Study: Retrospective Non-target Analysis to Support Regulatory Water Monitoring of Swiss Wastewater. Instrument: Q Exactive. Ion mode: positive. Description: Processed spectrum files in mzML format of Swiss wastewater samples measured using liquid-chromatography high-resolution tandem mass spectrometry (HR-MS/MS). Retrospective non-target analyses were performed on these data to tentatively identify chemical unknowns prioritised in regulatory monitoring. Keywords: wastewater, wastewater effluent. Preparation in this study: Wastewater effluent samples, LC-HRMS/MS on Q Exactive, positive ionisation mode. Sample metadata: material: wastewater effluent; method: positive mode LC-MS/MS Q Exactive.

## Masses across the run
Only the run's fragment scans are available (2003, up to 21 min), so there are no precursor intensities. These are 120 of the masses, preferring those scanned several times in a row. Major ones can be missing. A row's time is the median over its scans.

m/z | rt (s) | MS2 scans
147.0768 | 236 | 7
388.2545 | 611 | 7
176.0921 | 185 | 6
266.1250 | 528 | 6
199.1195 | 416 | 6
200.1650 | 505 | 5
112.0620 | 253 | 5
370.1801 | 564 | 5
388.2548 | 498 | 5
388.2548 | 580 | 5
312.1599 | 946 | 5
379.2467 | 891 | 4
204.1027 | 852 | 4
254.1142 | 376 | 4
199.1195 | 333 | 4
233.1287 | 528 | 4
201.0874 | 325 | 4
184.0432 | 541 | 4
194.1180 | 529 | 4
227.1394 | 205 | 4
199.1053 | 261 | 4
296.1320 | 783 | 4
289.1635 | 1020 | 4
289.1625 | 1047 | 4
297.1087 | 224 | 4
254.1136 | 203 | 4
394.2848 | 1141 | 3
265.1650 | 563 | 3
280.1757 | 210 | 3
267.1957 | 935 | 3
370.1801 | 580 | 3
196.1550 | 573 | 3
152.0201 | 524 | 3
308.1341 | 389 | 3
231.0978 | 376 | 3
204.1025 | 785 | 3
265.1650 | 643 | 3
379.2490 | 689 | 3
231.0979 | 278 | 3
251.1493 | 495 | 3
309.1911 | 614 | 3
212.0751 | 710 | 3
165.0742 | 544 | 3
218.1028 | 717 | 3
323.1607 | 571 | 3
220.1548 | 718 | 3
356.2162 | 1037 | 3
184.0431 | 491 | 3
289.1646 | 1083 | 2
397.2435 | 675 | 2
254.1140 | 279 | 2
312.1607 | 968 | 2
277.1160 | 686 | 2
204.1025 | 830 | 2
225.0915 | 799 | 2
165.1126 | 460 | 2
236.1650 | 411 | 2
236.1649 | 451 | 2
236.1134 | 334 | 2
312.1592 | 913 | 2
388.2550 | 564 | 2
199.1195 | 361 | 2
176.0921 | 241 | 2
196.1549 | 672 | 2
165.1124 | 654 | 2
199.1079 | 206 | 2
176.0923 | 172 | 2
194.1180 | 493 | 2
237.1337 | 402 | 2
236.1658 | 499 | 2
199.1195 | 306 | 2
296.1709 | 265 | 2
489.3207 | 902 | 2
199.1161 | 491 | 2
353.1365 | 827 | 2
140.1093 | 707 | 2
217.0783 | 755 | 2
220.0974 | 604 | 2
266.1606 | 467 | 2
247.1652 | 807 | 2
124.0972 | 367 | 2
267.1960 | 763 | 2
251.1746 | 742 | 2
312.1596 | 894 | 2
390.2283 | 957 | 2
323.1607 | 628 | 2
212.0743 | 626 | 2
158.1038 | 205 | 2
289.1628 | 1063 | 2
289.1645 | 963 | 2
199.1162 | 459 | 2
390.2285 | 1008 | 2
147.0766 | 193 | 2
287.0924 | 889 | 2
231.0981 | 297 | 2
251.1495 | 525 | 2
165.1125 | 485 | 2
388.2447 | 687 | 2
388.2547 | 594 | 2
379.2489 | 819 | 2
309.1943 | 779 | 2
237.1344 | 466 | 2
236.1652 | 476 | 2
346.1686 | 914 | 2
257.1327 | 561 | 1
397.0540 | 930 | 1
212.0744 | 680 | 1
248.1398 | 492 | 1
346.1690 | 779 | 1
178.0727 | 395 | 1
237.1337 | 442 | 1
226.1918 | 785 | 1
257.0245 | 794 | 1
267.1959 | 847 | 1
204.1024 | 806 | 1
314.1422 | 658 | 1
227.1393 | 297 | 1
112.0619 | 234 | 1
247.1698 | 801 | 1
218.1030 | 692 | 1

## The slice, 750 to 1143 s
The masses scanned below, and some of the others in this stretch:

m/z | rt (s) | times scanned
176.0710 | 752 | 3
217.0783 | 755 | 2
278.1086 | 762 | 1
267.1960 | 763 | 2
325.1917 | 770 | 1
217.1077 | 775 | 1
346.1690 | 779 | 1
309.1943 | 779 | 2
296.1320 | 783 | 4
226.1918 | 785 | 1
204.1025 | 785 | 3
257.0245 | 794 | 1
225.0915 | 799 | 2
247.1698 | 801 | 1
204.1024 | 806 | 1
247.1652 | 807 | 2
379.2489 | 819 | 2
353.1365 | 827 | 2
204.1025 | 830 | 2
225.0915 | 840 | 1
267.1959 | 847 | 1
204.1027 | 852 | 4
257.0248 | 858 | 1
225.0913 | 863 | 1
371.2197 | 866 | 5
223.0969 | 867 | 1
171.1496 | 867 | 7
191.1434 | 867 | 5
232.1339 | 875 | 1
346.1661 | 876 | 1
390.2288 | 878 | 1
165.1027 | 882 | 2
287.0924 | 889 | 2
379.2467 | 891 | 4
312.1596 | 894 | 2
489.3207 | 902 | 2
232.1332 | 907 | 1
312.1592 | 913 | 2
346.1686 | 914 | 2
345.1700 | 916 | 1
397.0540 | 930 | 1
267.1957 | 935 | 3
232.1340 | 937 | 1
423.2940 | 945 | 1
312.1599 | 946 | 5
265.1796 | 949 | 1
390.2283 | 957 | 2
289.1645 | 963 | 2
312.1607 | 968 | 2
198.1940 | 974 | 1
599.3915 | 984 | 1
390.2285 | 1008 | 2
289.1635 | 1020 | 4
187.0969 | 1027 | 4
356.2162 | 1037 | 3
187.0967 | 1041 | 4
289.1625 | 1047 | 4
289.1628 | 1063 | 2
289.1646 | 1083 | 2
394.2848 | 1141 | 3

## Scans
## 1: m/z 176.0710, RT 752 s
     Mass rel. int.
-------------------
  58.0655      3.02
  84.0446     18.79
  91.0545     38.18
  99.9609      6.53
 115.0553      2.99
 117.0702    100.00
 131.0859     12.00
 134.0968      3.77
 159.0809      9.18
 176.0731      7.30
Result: The ion is C10H10NO2+. Confidence 0.97.
Peak formulas, by exact mass:
176.0731: C10H10NO2+ precursor
117.0702: C9H9+ (loss of CHNO2)
91.0545: C7H7+ (loss of C3H3NO2)
84.0446: C4H6NO+ (loss of C6H4O)

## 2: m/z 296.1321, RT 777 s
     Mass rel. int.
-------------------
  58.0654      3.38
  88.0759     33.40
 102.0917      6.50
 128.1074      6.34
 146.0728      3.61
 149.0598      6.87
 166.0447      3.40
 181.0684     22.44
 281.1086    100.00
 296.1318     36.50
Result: Likely formula C15H21NO3S ([M+H]+, ion C15H22NO3S+). Confidence 0.97. Likely class: Benzene and substituted derivatives.
Peak formulas, by exact mass:
296.1318: C15H22NO3S+ precursor
281.1086: C14H19NO3S+•
181.0684: C10H13OS+
149.0598: C9H9O2+
128.1074: C7H14NO+
102.0917: C5H12NO+
88.0759: C4H10NO+
Possible structures for C15H21NO3S [M+H]+ (probability):
CS(=O)c1ccc(C(=O)C(C)(C)N2CCOCC2)cc1 (in silico) 0.22
none of these 0.78

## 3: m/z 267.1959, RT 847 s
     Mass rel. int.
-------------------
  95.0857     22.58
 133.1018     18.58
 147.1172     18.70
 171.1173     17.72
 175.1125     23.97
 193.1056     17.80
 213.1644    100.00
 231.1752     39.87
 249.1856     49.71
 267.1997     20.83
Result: The ion is C16H27O3+. Confidence 1.00.
Peak formulas, by exact mass:
249.1856: C16H25O2+ (loss of H2O)
231.1752: C16H23O+ (loss of 2 H2O)
213.1644: C16H21+ (loss of 3 H2O)
171.1173: C13H15+
147.1172: C11H15+
133.1018: C10H13+
95.0857: C7H11+

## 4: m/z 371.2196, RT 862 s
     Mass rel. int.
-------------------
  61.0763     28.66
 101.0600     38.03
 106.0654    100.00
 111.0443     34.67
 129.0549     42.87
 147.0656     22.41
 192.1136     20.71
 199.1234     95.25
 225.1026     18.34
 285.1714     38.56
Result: [M+H]+ of C19H26N6O2; best candidate, uncertain: CN(C)NC(=O)Nc1ccc(Cc2ccc(NC(=O)NN(C)C)cc2)cc1. Confidence 0.53.
Peak formulas, by exact mass:
285.1714: C16H21N4O+ (loss of C3H6N2O)
225.1026: C14H13N2O+
199.1234: C13H15N2+
192.1136: C10H14N3O+
111.0443: C6H7O2+
106.0654: C7H8N+
101.0600: C5H9O2+
61.0763: C2H9N2+
Possible structures for C19H26N6O2 [M+H]+ (probability):
CN(C)NC(=O)Nc1ccc(Cc2ccc(NC(=O)NN(C)C)cc2)cc1 0.53
none of these 0.47

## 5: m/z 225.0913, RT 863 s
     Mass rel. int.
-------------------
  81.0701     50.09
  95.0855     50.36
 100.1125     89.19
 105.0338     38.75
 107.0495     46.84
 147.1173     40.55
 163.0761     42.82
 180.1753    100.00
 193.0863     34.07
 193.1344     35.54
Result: Tentative composition C15H13O2+. This scan alone may not settle the call.

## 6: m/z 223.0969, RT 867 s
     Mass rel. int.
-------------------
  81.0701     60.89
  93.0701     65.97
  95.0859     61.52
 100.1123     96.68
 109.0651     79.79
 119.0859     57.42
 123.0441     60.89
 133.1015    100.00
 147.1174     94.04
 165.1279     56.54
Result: The ion is C12H15O4+. Confidence 0.99.
Peak formulas, by exact mass:
133.1015: C10H13+ (loss of C2H2O4)
123.0441: C7H7O2+
119.0859: C9H11+
109.0651: C7H9O+
95.0859: C7H11+
93.0701: C7H9+
81.0701: C6H9+

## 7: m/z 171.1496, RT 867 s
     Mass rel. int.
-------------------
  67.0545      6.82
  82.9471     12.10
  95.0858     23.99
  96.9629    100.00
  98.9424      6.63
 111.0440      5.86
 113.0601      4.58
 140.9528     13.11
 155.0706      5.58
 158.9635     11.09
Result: The ion is C9H19N2O+. This scan alone may not settle the call. Some main peaks are unassigned, so the spectrum may be mixed.

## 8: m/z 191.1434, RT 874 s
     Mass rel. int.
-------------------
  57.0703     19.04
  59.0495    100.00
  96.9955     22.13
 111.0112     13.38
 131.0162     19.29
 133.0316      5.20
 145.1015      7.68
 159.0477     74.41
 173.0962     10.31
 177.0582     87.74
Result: Tentative composition C13H19O+. Some main peaks are unassigned, so the spectrum may be mixed.

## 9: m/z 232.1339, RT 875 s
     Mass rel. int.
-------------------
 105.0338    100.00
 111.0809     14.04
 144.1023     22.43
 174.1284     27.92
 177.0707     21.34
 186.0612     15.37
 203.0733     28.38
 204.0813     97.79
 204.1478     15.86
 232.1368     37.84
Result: Fragments with one fitting formula: 174.1284 C12H16N+, 111.0809 C7H11O+.

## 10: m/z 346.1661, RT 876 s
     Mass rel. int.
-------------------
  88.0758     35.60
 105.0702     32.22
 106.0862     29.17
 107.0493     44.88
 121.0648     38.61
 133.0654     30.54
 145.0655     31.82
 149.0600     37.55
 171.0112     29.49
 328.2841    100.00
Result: Tentative composition C19H24NO5+. The call may need more than this one scan. Confidence 0.71.
Peak formulas, by exact mass:
149.0600: C9H9O2+
145.0655: C10H9O+
133.0654: C9H9O+
121.0648: C8H9O+
107.0493: C7H7O+
105.0702: C8H9+

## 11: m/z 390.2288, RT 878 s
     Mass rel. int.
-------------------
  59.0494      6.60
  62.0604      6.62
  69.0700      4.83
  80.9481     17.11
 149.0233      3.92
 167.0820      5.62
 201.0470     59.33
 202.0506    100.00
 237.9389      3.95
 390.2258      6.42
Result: Fragments with one fitting formula: 167.0820 C8H11N2O2+, 62.0604 C2H8NO+, 59.0494 C3H7O+.

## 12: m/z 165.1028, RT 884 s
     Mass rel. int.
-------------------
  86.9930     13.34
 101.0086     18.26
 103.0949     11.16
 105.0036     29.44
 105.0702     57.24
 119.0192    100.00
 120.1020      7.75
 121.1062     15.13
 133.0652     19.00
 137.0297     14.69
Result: Tentative composition C9H13N2O+. The call may need more than this one scan.

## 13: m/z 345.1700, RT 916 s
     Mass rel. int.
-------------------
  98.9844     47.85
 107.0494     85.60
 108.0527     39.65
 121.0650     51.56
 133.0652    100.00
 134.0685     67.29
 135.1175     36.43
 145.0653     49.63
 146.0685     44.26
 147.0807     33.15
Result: Likely formula C20H24O5 ([M+H]+, ion C20H25O5+). Confidence 0.97.
Peak formulas, by exact mass:
147.0807: C10H11O+
145.0653: C10H9O+
135.1175: C10H15+
133.0652: C9H9O+
121.0650: C8H9O+
107.0494: C7H7O+

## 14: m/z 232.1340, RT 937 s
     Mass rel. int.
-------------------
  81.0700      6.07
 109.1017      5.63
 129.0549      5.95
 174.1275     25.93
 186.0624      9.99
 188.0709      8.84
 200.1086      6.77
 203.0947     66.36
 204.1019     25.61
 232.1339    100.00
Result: Likely formula C14H17NO2 ([M+H]+, ion C14H18NO2+). Confidence 0.96.
Peak formulas, by exact mass:
232.1339: C14H18NO2+ precursor
204.1019: C12H14NO2+ (loss of C2H4)
203.0947: C12H13NO2+•
200.1086: C13H14NO+ (loss of CH4O)
188.0709: C11H10NO2+ (loss of C3H8)
174.1275: C12H16N+ (loss of C2H2O2)
109.1017: C8H13+
81.0700: C6H9+
Possible structures (probability):
7-Diethylamino-4-methylcoumarin, CCN(CC)c1ccc2c(C)cc(=O)oc2c1 as [M+H]+ 0.29
CCCN1CCOC2c3cc(O)ccc3OCC21 as [M+H-H2O]+ 0.05
none of these 0.66

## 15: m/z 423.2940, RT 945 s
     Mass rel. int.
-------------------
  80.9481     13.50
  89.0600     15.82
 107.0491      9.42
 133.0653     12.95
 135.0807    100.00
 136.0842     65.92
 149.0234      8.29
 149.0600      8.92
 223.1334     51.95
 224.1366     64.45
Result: Fragments with one fitting formula: 149.0234 C8H5O3+, 135.0807 C9H11O+, 107.0491 C7H7O+, 89.0600 C4H9O2+. Commonly read as 89.0600 (polyethylene glycol unit), though other structures fit.

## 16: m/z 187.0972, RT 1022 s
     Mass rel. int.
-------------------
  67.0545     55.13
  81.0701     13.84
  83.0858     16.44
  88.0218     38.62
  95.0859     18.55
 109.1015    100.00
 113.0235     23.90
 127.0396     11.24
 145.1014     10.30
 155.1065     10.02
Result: Likely formula C9H14O4 ([M+H]+, ion C9H15O4+). Confidence 0.87.
Peak formulas, by exact mass:
127.0396: C6H7O3+ (loss of C3H8O)
113.0235: C5H5O3+ (loss of C4H10O)
109.1015: C8H13+ (loss of CH2O4)
95.0859: C7H11+ (loss of C2H4O4)
83.0858: C6H11+
81.0701: C6H9+
67.0545: C5H7+

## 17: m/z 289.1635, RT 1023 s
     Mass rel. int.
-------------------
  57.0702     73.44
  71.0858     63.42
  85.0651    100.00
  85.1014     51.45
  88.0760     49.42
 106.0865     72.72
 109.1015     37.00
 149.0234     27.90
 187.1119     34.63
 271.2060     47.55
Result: Fragments with one fitting formula: 109.1015 C8H13+, 106.0865 C4H12NO2+, 88.0760 C4H10NO+, 85.1014 C6H13+, 85.0651 C5H9O+, 71.0858 C5H11+, 57.0702 C4H9+.

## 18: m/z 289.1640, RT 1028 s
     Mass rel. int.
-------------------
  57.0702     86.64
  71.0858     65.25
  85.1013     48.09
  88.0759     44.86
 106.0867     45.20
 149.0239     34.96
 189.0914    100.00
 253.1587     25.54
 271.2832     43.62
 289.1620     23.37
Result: Fragments with one fitting formula: 106.0867 C4H12NO2+, 88.0759 C4H10NO+, 85.1013 C6H13+, 71.0858 C5H11+, 57.0702 C4H9+.

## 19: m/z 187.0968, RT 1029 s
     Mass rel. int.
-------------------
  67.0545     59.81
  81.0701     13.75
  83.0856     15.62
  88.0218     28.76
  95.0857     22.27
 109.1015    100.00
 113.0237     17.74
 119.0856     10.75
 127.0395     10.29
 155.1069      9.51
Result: Likely formula C9H14O4 ([M+H]+, ion C9H15O4+). Confidence 0.87.
Peak formulas, by exact mass:
127.0395: C6H7O3+ (loss of C3H8O)
113.0237: C5H5O3+ (loss of C4H10O)
109.1015: C8H13+ (loss of CH2O4)
95.0857: C7H11+ (loss of C2H4O4)
83.0856: C6H11+
81.0701: C6H9+
67.0545: C5H7+

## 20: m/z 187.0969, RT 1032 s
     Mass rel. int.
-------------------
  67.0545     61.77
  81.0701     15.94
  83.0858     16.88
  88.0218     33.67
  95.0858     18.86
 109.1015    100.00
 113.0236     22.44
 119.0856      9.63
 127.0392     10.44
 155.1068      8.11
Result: Likely formula C9H14O4 ([M+H]+, ion C9H15O4+). Confidence 0.88.
Peak formulas, by exact mass:
127.0392: C6H7O3+ (loss of C3H8O)
113.0236: C5H5O3+ (loss of C4H10O)
109.1015: C8H13+ (loss of CH2O4)
95.0858: C7H11+ (loss of C2H4O4)
83.0858: C6H11+
81.0701: C6H9+
67.0545: C5H7+

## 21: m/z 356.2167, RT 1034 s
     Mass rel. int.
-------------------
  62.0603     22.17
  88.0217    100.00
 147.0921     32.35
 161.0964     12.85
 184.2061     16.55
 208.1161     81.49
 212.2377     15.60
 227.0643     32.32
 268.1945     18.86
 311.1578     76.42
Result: Tentative composition C21H30N3S+. Confidence 0.56.
Peak formulas, by exact mass:
311.1578: C19H23N2S+ (loss of C2H7N)
268.1945: C18H24N2+•
227.0643: C13H11N2S+
208.1161: C12H18NS+
147.0921: C9H11N2+
88.0217: C3H6NS+

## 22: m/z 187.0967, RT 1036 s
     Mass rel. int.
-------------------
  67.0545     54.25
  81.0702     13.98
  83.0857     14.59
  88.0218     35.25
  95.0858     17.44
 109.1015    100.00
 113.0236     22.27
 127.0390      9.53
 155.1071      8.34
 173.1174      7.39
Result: Likely formula C9H14O4 ([M+H]+, ion C9H15O4+). Confidence 0.88.
Peak formulas, by exact mass:
127.0390: C6H7O3+ (loss of C3H8O)
113.0236: C5H5O3+ (loss of C4H10O)
109.1015: C8H13+ (loss of CH2O4)
95.0858: C7H11+ (loss of C2H4O4)
83.0857: C6H11+
81.0702: C6H9+
67.0545: C5H7+

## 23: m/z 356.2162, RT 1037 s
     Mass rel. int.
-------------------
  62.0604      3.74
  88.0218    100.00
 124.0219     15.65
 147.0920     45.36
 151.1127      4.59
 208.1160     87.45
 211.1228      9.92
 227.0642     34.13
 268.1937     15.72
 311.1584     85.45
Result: Tentative composition C21H30N3S+. Confidence 0.56.
Peak formulas, by exact mass:
311.1584: C19H23N2S+ (loss of C2H7N)
268.1937: C18H24N2+•
227.0642: C13H11N2S+
211.1228: C14H15N2+
208.1160: C12H18NS+
147.0920: C9H11N2+
124.0219: C6H6NS+
88.0218: C3H6NS+

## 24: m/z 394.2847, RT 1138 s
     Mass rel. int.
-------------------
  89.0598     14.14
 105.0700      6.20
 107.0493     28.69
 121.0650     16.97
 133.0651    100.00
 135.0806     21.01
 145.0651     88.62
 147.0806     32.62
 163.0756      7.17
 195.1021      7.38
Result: Fragments with one fitting formula: 147.0806 C10H11O+, 135.0806 C9H11O+, 121.0650 C8H9O+, 107.0493 C7H7O+, 105.0700 C8H9+, 89.0598 C4H9O2+.

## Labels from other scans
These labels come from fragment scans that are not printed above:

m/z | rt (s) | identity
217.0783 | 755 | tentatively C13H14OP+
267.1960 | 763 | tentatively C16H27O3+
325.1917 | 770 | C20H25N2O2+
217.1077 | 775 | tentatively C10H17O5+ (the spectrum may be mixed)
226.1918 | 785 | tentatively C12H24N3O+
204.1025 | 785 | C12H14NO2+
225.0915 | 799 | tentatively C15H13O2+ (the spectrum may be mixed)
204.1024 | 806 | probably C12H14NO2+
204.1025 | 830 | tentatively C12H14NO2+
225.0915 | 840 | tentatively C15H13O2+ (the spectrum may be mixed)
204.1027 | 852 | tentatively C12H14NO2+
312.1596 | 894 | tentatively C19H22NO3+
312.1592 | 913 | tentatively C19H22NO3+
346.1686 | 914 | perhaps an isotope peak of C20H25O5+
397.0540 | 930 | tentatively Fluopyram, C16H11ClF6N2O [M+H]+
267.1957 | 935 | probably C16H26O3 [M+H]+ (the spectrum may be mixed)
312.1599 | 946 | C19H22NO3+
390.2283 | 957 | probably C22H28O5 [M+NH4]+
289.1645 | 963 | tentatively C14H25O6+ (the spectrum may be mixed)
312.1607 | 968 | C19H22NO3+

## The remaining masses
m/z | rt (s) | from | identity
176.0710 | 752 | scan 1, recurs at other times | C10H10NO2+ (perhaps background, or a peak's tail)
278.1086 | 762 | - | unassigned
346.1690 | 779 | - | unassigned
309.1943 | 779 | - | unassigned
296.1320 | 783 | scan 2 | probably C15H21NO3S [M+H]+
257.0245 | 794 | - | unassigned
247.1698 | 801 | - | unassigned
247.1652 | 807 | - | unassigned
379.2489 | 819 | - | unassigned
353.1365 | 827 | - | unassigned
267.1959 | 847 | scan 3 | C16H27O3+
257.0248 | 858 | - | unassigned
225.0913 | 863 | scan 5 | tentatively C15H13O2+
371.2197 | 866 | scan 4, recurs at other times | tentatively CN(C)NC(=O)Nc1ccc(Cc2ccc(NC(=O)NN(C)C)cc2)cc1, C19H26N6O2 [M+H]+ (perhaps background, or a peak's tail)
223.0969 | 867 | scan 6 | C12H15O4+
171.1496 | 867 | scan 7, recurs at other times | probably C9H19N2O+ (the spectrum may be mixed) (perhaps background, or a peak's tail)
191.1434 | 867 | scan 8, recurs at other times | tentatively C13H19O+ (the spectrum may be mixed) (perhaps background, or a peak's tail)
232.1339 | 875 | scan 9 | unassigned
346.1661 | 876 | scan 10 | tentatively C19H24NO5+
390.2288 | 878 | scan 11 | unassigned
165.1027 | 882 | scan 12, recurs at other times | tentatively C9H13N2O+ (perhaps background, or a peak's tail)
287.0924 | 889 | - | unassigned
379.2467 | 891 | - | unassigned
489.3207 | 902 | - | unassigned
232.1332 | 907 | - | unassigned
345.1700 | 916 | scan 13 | probably C20H24O5 [M+H]+
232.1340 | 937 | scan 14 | probably C14H17NO2 [M+H]+
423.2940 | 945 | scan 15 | unassigned
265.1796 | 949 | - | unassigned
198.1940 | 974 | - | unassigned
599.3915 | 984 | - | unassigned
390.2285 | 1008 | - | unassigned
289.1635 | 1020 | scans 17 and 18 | unassigned
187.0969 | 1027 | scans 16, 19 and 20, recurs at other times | probably C9H14O4 [M+H]+ (perhaps background, or a peak's tail)
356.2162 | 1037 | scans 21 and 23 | tentatively C21H30N3S+
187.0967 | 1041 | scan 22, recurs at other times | probably C9H14O4 [M+H]+ (perhaps background, or a peak's tail)
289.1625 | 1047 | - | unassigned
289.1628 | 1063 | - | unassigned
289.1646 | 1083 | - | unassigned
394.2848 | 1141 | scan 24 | unassigned